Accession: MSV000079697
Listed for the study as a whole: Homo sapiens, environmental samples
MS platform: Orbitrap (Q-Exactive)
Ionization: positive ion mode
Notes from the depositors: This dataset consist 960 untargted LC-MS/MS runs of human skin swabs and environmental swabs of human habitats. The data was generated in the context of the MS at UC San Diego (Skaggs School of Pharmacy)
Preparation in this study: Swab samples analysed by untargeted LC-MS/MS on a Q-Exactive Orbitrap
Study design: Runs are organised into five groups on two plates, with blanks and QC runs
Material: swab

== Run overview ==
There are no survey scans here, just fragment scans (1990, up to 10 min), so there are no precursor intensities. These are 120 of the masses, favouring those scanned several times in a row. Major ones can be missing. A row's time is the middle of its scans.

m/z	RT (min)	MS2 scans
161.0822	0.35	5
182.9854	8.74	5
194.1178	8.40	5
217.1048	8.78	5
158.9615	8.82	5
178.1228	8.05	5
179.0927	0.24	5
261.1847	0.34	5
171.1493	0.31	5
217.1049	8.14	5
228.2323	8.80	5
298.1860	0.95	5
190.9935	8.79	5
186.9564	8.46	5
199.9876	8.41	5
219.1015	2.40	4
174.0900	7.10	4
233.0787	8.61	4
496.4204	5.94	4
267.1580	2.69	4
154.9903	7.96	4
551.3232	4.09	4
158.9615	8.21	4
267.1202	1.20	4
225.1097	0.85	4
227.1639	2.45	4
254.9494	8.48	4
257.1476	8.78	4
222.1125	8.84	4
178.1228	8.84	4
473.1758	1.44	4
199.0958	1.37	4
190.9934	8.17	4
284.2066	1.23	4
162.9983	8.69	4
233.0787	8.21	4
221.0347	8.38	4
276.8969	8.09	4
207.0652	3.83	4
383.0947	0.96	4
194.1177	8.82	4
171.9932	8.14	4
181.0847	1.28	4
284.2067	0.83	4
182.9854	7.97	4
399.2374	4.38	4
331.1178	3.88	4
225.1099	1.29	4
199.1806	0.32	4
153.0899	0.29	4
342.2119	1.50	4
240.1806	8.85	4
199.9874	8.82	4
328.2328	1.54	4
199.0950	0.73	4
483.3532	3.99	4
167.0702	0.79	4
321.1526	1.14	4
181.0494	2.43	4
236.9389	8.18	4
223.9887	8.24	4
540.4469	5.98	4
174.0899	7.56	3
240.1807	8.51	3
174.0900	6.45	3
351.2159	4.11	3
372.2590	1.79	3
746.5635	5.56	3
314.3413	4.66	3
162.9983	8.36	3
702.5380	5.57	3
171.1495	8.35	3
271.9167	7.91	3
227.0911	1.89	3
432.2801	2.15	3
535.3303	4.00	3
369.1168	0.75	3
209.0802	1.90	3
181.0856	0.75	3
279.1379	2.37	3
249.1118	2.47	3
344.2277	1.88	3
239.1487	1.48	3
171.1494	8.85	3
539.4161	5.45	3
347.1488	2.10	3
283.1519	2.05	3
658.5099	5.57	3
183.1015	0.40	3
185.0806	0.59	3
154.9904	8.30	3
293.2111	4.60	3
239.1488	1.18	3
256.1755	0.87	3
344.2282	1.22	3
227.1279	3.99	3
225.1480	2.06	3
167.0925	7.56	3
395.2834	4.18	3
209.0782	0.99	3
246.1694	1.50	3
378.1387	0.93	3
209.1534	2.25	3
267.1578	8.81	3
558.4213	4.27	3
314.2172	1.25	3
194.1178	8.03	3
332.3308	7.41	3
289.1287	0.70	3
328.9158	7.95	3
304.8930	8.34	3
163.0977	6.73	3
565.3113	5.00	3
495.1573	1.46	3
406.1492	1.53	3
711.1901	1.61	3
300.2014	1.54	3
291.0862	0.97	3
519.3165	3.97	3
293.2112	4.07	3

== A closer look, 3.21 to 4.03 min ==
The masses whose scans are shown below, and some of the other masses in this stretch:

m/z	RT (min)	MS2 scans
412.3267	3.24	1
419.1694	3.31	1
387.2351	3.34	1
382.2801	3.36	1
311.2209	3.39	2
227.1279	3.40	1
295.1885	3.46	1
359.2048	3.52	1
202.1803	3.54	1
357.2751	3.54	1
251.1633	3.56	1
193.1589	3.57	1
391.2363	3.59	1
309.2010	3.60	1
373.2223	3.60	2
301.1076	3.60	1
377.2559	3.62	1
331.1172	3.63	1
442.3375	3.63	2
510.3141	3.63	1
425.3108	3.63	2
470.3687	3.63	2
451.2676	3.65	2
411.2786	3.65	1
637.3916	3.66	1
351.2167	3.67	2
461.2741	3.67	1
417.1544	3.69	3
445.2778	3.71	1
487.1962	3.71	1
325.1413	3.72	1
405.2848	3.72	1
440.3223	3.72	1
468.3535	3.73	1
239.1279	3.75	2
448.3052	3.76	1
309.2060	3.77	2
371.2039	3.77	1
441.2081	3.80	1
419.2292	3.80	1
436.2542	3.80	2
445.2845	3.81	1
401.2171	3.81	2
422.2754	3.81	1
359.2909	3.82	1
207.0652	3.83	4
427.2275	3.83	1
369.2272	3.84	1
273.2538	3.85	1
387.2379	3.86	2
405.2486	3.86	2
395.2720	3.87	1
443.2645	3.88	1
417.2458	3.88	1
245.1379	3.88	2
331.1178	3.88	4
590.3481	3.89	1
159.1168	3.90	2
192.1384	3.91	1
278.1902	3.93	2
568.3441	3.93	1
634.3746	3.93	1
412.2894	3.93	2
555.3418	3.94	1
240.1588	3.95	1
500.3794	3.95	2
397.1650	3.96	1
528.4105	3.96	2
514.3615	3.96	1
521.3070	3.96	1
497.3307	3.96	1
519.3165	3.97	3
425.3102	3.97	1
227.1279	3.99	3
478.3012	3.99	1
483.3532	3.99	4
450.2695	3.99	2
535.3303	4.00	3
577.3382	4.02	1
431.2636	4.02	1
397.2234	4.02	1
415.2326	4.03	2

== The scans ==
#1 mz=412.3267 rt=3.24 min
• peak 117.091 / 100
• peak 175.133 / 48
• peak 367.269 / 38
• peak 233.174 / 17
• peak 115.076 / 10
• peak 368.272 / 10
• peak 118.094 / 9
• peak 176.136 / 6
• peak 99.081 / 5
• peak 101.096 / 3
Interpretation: Precursor loses C2H7N to 367.269. Fragments: 367.269 C18H39O7+, 175.133 C9H19O3+, 117.091 C6H13O2+, 115.076 C6H11O2+. Best ion formula, uncertain: C20H46NO7+. (p = 0.56).
Structure candidates for C20H42O7 [M+NH4]+, most likely first:
CCOCC(C)OCC(C)OCC(C)OCC(C)OCC(C)OCC(C)O: 0.21
CCOC(C)COC(C)COC(C)COC(C)COC(C)COC(C)CO: 0.09
not listed: 0.70

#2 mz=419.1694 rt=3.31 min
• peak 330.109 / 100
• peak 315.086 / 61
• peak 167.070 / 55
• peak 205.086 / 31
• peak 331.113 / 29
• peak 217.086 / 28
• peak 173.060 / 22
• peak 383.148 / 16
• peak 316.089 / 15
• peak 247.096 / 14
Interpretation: Precursor loses 2 H2O to 383.148. [M+H]+ of C22H26O8; probably syringaresinol, COc1cc(C2OCC3C(c4cc(OC)c(O)c(OC)c4)OCC23)cc(OC)c1O or a near isomer. (p = 0.80).
Structure candidates for C22H26O8 [M+H]+, most likely first:
syringaresinol, COc1cc(C2OCC3C(c4cc(OC)c(O)c(OC)c4)OCC23)cc(OC)c1O: 0.33
not listed: 0.67

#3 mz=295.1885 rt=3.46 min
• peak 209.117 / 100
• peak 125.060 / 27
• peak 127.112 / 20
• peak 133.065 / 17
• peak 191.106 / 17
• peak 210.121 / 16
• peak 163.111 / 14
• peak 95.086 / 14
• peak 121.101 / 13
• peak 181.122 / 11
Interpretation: Assigned product ions: 209.117 C12H17O3+, 133.065 C9H9O+, 127.112 C8H15O+, 125.060 C7H9O2+. Likely formula C17H26O4 ([M+H]+, ion C17H27O4+). (p = 0.89)

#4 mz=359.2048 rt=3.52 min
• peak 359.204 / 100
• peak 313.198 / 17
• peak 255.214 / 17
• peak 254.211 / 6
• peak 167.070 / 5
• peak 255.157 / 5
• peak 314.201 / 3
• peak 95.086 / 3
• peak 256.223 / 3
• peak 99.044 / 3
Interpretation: Low-mass fragments fit 99.044 C5H7O2+, 95.086 C7H11+.

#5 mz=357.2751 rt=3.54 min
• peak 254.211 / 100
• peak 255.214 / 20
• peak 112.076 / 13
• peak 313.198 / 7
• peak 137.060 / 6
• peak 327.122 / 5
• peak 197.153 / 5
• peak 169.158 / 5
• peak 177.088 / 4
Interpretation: Assigned product ions: 254.211 C15H28NO2+, 197.153 C12H21O2+, 169.158 C11H21O+, 137.060 C8H9O2+, 112.076 C6H10NO+. Best ion formula, uncertain: C19H37N2O4+. (p = 0.65).
Structure candidates for C19H36N2O4 [M+H]+, most likely first:
CCCCCCCC(=O)CCCC(=O)NCCC[N+](C)(C)CC(=O)[O-] (in silico): 0.11
not listed: 0.89

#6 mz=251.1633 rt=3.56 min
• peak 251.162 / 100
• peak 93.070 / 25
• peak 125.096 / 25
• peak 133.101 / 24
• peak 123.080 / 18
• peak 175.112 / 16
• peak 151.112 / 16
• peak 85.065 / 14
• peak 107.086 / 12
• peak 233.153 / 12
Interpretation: Precursor loses H2O to 233.153. Low-mass fragments fit 125.096 C8H13O+, 123.080 C8H11O+, 107.086 C8H11+, 93.070 C7H9+, 85.065 C5H9O+.

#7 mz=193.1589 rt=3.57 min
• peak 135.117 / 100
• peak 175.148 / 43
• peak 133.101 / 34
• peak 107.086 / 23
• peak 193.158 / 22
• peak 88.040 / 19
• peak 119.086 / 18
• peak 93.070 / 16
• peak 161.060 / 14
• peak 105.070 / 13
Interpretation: Precursor loses H2O to 175.148. Likely formula C13H20O ([M+H]+, ion C13H21O+). (p = 0.80).
Structure candidates for C13H20O [M+H]+, most likely first:
Ionone, CC(=O)C=CC1C(C)=CCCC1(C)C: 0.10
1-(3-methyl-6-prop-1-en-2-ylcyclohex-2-en-1-yl)propan-2-one, C=C(C)C1CCC(C)=CC1CC(C)=O: 0.05
pseudoionone, CC(=O)C=CC=C(C)CCC=C(C)C: 0.04
not listed: 0.81

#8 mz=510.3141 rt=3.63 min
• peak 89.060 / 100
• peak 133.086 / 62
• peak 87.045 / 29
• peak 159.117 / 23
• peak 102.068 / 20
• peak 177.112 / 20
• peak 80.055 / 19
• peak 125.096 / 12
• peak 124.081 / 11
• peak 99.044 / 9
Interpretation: Low-mass fragments fit 159.117 C12H15+, 125.096 C8H13O+, 99.044 C5H7O2+, 89.060 C4H9O2+, 87.045 C4H7O2+. Possible markers: 89.060 (polyethylene glycol unit).

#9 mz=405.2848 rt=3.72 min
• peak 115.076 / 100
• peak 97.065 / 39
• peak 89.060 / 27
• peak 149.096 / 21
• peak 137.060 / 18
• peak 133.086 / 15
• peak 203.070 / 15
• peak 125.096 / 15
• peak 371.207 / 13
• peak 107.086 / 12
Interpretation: Best ion formula, uncertain: C21H41O7+. This scan alone may not settle the call. (p = 0.71)

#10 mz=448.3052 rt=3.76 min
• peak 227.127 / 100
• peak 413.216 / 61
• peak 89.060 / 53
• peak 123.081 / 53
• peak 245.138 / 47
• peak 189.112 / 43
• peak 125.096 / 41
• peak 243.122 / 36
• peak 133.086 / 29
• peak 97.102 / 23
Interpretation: Low-mass fragments fit 125.096 C8H13O+, 123.081 C8H11O+, 97.102 C7H13+, 89.060 C4H9O2+. Possible markers: 89.060 (polyethylene glycol unit).

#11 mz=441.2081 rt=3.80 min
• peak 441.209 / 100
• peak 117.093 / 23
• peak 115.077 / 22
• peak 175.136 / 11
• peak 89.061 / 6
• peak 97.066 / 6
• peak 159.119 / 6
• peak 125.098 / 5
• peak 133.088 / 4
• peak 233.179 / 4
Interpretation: Composition C20H34NaO9+; not identified further. Another ion of the same compound would help confirm this.

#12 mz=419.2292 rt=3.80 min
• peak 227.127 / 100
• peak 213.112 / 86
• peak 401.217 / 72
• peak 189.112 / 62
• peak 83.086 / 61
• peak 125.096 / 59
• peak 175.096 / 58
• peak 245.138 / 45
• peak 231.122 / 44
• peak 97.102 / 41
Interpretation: Best ion formula, uncertain: C20H35O9+.

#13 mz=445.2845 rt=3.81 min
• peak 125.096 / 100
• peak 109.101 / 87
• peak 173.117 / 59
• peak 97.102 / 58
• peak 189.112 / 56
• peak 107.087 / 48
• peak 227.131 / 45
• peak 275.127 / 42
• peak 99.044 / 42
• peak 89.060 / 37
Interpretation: Low-mass fragments fit 173.117 C9H17O3+, 125.096 C8H13O+, 109.101 C8H13+, 99.044 C5H7O2+, 97.102 C7H13+.

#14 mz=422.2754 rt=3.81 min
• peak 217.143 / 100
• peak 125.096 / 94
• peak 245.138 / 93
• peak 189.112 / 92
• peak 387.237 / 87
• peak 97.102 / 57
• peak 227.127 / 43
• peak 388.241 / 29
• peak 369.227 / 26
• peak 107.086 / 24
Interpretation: Precursor loses H2O + NH3 to 387.237. Best ion formula, uncertain: C20H40NO8+.

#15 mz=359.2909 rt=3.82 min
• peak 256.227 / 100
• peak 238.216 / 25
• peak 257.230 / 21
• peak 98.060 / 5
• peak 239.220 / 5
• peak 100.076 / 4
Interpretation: Formula candidates: C19H39N2O4+ 0.64. The first would be C19H38N2O4 as [M+H]+. If C19H39N2O4+: assigned ions: 256.227 C15H30NO2+, 238.216 C15H28NO+.

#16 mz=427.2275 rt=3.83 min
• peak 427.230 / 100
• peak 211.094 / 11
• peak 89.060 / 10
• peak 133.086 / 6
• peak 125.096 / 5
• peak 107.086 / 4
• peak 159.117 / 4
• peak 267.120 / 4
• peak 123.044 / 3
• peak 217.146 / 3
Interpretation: Best ion formula, uncertain: C20H36NaO8+.

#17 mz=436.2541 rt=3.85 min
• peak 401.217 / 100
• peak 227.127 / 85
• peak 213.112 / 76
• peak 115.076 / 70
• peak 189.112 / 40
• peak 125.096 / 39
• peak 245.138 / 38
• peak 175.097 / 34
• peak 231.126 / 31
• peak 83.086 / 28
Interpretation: Precursor loses H2O + NH3 to 401.217. Best ion formula, uncertain: C20H38NO9+. (p = 0.85)

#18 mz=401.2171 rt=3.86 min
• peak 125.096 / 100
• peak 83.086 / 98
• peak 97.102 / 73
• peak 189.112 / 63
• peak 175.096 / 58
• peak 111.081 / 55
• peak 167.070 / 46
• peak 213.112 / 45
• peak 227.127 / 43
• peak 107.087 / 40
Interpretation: Low-mass fragments fit 125.096 C8H13O+, 111.081 C7H11O+, 97.102 C7H13+, 83.086 C6H11+. Formula candidates: C20H33O8+ 0.50. The first would be C20H32O8 as [M+H]+.

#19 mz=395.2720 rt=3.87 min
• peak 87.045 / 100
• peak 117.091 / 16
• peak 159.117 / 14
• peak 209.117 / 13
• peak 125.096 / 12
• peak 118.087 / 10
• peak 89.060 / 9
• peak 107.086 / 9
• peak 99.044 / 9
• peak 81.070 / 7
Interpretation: Low-mass fragments fit 159.117 C12H15+, 125.096 C8H13O+, 118.087 C5H12NO2+, 117.091 C6H13O2+, 87.045 C4H7O2+. Formula candidates: C22H39N2O2S+ 0.23.

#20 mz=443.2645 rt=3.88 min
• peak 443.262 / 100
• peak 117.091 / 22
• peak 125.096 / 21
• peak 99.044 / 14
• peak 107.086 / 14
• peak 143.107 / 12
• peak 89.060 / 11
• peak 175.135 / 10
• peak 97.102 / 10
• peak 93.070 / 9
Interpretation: Low-mass fragments fit 143.107 C8H15O2+, 125.096 C8H13O+, 117.091 C6H13O2+, 107.086 C8H11+, 99.044 C5H7O2+. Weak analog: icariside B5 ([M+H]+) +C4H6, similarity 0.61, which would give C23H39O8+.

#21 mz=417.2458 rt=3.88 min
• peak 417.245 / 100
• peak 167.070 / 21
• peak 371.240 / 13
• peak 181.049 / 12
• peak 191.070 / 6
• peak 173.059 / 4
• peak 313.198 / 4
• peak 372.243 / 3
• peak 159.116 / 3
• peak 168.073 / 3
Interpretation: Precursor loses CH2O2 to 371.240. Likely formula C19H38O8 ([M+Na]+, ion C19H38NaO8+). Another ion of the same compound would help confirm this. (p = 0.73)

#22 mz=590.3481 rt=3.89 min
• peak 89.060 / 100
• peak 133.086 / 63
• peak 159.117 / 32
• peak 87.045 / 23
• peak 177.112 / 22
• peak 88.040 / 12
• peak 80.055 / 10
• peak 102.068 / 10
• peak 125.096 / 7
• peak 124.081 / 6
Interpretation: Low-mass fragments fit 159.117 C12H15+, 125.096 C8H13O+, 89.060 C4H9O2+, 88.040 C3H6NO2+, 87.045 C4H7O2+. Possible markers: 89.060 (polyethylene glycol unit).

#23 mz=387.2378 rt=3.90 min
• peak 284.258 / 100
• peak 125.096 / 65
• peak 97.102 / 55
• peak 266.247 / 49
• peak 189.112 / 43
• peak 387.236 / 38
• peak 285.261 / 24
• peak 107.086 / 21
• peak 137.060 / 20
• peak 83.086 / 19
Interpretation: Composition C20H35O7+; not identified further. This scan alone may not settle the call. (p = 0.95)

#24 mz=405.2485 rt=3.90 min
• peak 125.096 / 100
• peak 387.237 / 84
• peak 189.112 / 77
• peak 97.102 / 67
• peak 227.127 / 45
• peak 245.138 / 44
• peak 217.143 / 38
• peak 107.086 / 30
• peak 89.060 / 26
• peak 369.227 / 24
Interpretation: Precursor loses H2O to 387.237, 2 H2O to 369.227. Best ion formula, uncertain: C20H37O8+.

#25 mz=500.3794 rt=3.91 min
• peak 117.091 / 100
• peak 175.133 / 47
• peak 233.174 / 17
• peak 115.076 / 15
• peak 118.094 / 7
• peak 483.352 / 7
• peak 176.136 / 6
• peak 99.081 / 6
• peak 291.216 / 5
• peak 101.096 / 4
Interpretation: Peaks explained: 233.174 C12H25O4+, 175.133 C9H19O3+, 117.091 C6H13O2+, 115.076 C6H11O2+. Likely PPG (8), CC(O)COC(C)COC(C)COC(C)COC(C)COC(C)COC(C)COC(C)CO (C24H50O9, [M+NH4]+). (p = 0.77). Likely class: Organooxygen compounds.
Structure candidates for C24H50O9 [M+NH4]+, most likely first:
PPG (8), CC(O)COC(C)COC(C)COC(C)COC(C)COC(C)COC(C)COC(C)CO: 0.77
OCCCOCCCOCCCOCCCOCCCOCCCOCCCOCCCO: 0.05
CC(O)COC(C)COC(C)COC(C)COCC(C)OCC(C)OCC(C)OCC(C)O: 0.04
not listed: 0.14

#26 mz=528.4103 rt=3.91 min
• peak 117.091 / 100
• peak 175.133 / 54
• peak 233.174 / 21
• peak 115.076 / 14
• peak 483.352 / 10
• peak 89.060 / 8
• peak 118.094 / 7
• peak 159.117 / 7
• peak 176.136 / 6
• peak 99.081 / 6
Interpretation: Assigned product ions: 483.352 C24H51O9+, 233.174 C12H25O4+, 175.133 C9H19O3+, 117.091 C6H13O2+, 115.076 C6H11O2+, 89.060 C4H9O2+. Likely formula C26H54O9 ([M+NH4]+, ion C26H58NO9+). (p = 0.86).
Structure candidates for C26H54O9 [M+NH4]+, most likely first:
CCOCC(C)OCC(C)OCC(C)OCC(C)OCC(C)OCC(C)OCC(C)OCC(C)O: 0.24
CCOC(C)COC(C)COC(C)COC(C)COC(C)COC(C)COC(C)COC(C)CO: 0.15
not listed: 0.61

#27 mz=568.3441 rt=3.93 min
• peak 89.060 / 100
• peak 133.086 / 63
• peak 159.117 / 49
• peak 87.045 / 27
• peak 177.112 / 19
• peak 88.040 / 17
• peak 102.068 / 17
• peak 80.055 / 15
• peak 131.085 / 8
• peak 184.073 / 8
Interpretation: Low-mass fragments fit 159.117 C12H15+, 131.085 C10H11+, 89.060 C4H9O2+, 88.040 C3H6NO2+, 87.045 C4H7O2+. Possible markers: 89.060 (polyethylene glycol unit).

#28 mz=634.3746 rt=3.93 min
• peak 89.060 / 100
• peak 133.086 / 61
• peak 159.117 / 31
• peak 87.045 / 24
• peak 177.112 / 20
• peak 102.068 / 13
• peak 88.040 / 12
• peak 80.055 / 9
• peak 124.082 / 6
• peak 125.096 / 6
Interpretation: Low-mass fragments fit 159.117 C12H15+, 125.096 C8H13O+, 89.060 C4H9O2+, 88.040 C3H6NO2+, 87.045 C4H7O2+. Possible markers: 89.060 (polyethylene glycol unit).

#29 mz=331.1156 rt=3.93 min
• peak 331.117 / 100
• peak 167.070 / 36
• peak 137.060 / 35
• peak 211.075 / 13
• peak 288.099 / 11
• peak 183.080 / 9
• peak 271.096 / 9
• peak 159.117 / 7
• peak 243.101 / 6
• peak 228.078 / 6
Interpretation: Likely formula C18H18O6 ([M+H]+, ion C18H19O6+). (p = 0.80)

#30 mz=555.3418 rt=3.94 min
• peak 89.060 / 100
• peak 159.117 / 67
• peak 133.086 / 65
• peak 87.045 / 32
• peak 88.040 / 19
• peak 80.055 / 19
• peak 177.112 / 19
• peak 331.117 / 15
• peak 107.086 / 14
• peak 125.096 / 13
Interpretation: Low-mass fragments fit 159.117 C12H15+, 107.086 C8H11+, 89.060 C4H9O2+, 88.040 C3H6NO2+, 87.045 C4H7O2+. Possible markers: 89.060 (polyethylene glycol unit).

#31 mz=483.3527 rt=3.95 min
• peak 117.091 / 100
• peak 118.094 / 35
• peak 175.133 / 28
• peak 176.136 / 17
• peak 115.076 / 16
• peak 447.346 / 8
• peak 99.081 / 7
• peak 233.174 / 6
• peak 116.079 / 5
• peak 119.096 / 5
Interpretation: Appears at about the same time as scan 25, and together they fit one molecule, C24H50O9, as [M+NH4]+ there and [M+H]+ here. Assigned ions: 233.174 C12H25O4+, 175.133 C9H19O3+, 117.091 C6H13O2+, 115.076 C6H11O2+, 99.081 C6H11O+. Tentatively PPG (8), CC(O)COC(C)COC(C)COC(C)COC(C)COC(C)COC(C)COC(C)CO (C24H50O9, [M+H]+). (p = 0.60).
Structure candidates for C24H50O9 [M+H]+, most likely first:
PPG (8), CC(O)COC(C)COC(C)COC(C)COC(C)COC(C)COC(C)COC(C)CO: 0.60
OCCCOCCCOCCCOCCCOCCCOCCCOCCCOCCCO: 0.03
CC(O)COC(C)COC(C)COC(C)COCC(C)OCC(C)OCC(C)OCC(C)O: 0.03
not listed: 0.34

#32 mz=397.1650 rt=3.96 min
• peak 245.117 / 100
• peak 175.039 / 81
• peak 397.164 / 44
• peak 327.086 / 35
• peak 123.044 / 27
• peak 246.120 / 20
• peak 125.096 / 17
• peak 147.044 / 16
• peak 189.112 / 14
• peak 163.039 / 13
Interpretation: Best ion formula, uncertain: C23H25O6+. (p = 0.68)

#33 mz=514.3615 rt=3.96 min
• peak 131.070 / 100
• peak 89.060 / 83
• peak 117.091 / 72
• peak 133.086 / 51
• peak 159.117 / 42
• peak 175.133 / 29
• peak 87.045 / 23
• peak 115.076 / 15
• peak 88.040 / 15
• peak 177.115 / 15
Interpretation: Low-mass fragments fit 159.117 C12H15+, 131.070 C6H11O3+, 117.091 C6H13O2+, 89.060 C4H9O2+, 87.045 C4H7O2+. Possible markers: 89.060 (polyethylene glycol unit).

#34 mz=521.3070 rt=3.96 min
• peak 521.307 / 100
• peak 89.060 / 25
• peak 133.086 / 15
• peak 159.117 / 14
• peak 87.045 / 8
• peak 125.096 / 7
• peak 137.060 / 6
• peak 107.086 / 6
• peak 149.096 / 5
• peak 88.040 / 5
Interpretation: Appears at about the same time as scan 25, and the two masses fit one molecule, C24H50O9, as [M+NH4]+ there and [M+K]+ here. Going by this scan only: Best ion formula, uncertain: C27H46NaO8+. The call may need more than this one scan. (p = 0.55).
Structure candidates for C27H46O8 [M+Na]+, most likely first:
2,3-diacetyloxypropyl 12-acetyloxyoctadec-9-enoate, CCCCCCC(CC=CCCCCCCCC(=O)OCC(COC(C)=O)OC(C)=O)OC(C)=O: 0.15
2,3-diacetyloxypropyl (E)-3-acetyloxyoctadec-9-enoate, CCCCCCCCC=CCCCCCC(CC(=O)OCC(COC(C)=O)OC(C)=O)OC(C)=O: 0.10
not listed: 0.75

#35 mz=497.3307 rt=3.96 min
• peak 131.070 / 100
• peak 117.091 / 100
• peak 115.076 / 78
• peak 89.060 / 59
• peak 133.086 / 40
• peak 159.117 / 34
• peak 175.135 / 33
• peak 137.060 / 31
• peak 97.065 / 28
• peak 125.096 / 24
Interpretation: Low-mass fragments fit 159.117 C12H15+, 131.070 C6H11O3+, 117.091 C6H13O2+, 115.076 C6H11O2+, 89.060 C4H9O2+. Possible markers: 89.060 (polyethylene glycol unit).

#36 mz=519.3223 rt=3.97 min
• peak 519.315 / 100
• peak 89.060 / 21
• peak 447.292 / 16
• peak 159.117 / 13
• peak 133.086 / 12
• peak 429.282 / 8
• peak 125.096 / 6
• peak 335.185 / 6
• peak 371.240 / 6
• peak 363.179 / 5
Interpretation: Low-mass fragments fit 159.117 C12H15+, 125.096 C8H13O+, 89.060 C4H9O2+. Possible markers: 89.060 (polyethylene glycol unit).

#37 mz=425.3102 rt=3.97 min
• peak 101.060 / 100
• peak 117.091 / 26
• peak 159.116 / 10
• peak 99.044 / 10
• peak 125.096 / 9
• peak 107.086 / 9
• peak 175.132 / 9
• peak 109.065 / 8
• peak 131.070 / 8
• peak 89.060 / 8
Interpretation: [M+H]+ of C21H44O8; a weak lead is PPG (7), CC(O)COC(C)COC(C)COC(C)COC(C)COC(C)COC(C)CO or something close to it. This scan alone may not settle the call. (p = 0.51).
Structure candidates for C21H44O8 [M+H]+, most likely first:
PPG (7), CC(O)COC(C)COC(C)COC(C)COC(C)COC(C)COC(C)CO: 0.23
not listed: 0.77

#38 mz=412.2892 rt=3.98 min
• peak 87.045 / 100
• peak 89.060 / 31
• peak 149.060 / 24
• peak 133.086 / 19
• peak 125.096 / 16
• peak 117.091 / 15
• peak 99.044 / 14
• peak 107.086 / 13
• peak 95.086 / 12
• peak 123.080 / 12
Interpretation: Elutes with scan 21, and together they fit one molecule, C19H38O8, as [M+Na]+ there and [M+NH4]+ here. The ion is then C19H42NO8+.

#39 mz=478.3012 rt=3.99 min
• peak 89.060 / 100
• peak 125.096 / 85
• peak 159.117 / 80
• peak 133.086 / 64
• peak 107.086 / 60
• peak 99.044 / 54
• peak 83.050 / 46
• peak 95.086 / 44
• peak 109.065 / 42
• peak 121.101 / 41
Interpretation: Fragments: 159.117 C12H15+, 125.096 C8H13O+, 107.086 C8H11+, 99.044 C5H7O2+, 89.060 C4H9O2+, 83.050 C5H7O+. Best ion formula, uncertain: C23H44NO9+. (p = 0.58)

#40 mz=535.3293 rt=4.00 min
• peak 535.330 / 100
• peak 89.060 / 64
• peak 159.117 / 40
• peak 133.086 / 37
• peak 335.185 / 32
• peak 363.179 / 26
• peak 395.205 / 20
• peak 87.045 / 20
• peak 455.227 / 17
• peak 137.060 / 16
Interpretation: Low-mass fragments fit 159.117 C12H15+, 89.060 C4H9O2+, 87.045 C4H7O2+. Possible markers: 89.060 (polyethylene glycol unit).

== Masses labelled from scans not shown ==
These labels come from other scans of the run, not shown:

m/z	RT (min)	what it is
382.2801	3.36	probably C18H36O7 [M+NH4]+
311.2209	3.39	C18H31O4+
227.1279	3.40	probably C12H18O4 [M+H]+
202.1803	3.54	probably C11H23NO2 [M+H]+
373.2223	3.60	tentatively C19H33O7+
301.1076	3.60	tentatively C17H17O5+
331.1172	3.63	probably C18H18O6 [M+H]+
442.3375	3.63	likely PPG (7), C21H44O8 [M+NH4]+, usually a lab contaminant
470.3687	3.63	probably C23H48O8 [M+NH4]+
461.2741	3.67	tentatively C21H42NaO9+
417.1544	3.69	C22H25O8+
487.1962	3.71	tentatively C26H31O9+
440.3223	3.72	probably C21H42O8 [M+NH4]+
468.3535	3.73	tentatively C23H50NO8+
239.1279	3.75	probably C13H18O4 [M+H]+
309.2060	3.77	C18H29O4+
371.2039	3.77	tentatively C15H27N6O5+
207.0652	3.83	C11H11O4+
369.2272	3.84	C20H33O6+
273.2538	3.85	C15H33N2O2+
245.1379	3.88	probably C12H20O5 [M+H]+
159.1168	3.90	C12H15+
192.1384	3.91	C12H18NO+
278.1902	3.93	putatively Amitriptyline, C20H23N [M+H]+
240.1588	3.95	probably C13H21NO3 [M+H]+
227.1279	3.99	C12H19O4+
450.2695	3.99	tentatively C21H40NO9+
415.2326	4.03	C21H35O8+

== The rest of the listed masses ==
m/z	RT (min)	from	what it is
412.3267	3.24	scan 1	tentatively C20H46NO7+
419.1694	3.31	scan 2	likely syringaresinol or an isomer, C22H26O8 [M+H]+
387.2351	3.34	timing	probably [M+Na]+ of the molecule that gives 382.2801 (C18H36O7)
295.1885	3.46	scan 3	probably C17H26O4 [M+H]+
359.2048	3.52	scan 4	unknown
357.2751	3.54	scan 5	tentatively C19H37N2O4+
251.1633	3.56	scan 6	unknown
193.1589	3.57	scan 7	probably C13H20O [M+H]+
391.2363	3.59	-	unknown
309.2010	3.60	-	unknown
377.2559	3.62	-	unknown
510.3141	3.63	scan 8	unknown
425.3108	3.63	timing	probably [M+H]+ of the molecule that gives 442.3375 (likely PPG (7)), usually a lab contaminant
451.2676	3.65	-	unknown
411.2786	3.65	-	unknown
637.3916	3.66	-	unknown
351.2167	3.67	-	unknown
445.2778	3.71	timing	probably [M+Na]+ of the molecule that gives 440.3223 (C21H42O8)
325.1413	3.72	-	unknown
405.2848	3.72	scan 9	tentatively C21H41O7+
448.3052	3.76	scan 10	unknown
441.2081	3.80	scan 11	probably C20H34NaO9+
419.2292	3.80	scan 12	tentatively C20H35O9+
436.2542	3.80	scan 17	tentatively C20H38NO9+
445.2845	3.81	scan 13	unknown
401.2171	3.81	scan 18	unknown
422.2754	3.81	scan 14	tentatively C20H40NO8+
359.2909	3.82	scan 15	unknown
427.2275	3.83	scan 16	tentatively C20H36NaO8+
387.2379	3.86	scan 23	probably C20H35O7+
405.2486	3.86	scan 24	tentatively C20H37O8+
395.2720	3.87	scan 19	unknown
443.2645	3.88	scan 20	unknown
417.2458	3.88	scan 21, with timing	probably [M+Na]+ of the molecule that gives 412.2894 (C19H38O8)
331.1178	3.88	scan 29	probably C18H18O6 [M+H]+
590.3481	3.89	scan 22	unknown
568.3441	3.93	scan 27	unknown
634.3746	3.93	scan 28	unknown
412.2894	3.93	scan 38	probably C19H38O8 [M+NH4]+
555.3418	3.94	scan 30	unknown
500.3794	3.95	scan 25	likely PPG (8), C24H50O9 [M+NH4]+, usually a lab contaminant
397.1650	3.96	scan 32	tentatively C23H25O6+
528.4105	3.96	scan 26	probably C26H54O9 [M+NH4]+
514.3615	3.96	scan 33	unknown
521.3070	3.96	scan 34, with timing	tentatively C27H46NaO8+, though it may just be [M+K]+ of the molecule that gives 500.3794 (likely PPG (8)), usually a lab contaminant
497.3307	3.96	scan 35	unknown
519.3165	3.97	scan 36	unknown
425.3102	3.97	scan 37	tentatively PPG (7) or an isomer, C21H44O8 [M+H]+, usually a lab contaminant
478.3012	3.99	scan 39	tentatively C23H44NO9+
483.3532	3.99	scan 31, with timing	probably [M+H]+ of the molecule that gives 500.3794 (likely PPG (8)), usually a lab contaminant
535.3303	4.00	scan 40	unknown
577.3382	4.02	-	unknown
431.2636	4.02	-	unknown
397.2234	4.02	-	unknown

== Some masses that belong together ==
- At 3.36 min, 2 masses probably come from one molecule, C18H36O7: 382.2801 [M+NH4]+ and 387.2351 [M+Na]+.
- At 3.63 min, 2 masses probably come from one molecule, likely PPG (7) (C21H44O8), usually a lab contaminant: 442.3375 [M+NH4]+ and 425.3108 [M+H]+.
- At 3.72 min, 2 masses probably come from one molecule, C21H42O8: 440.3223 [M+NH4]+ and 445.2778 [M+Na]+.
- At 3.93 min, 2 masses probably come from one molecule, C19H38O8: 412.2894 [M+NH4]+ and 417.2458 [M+Na]+.
- At 3.95 min, 2 masses probably come from one molecule, likely PPG (8) (C24H50O9), usually a lab contaminant: 500.3794 [M+NH4]+ and 483.3532 [M+H]+.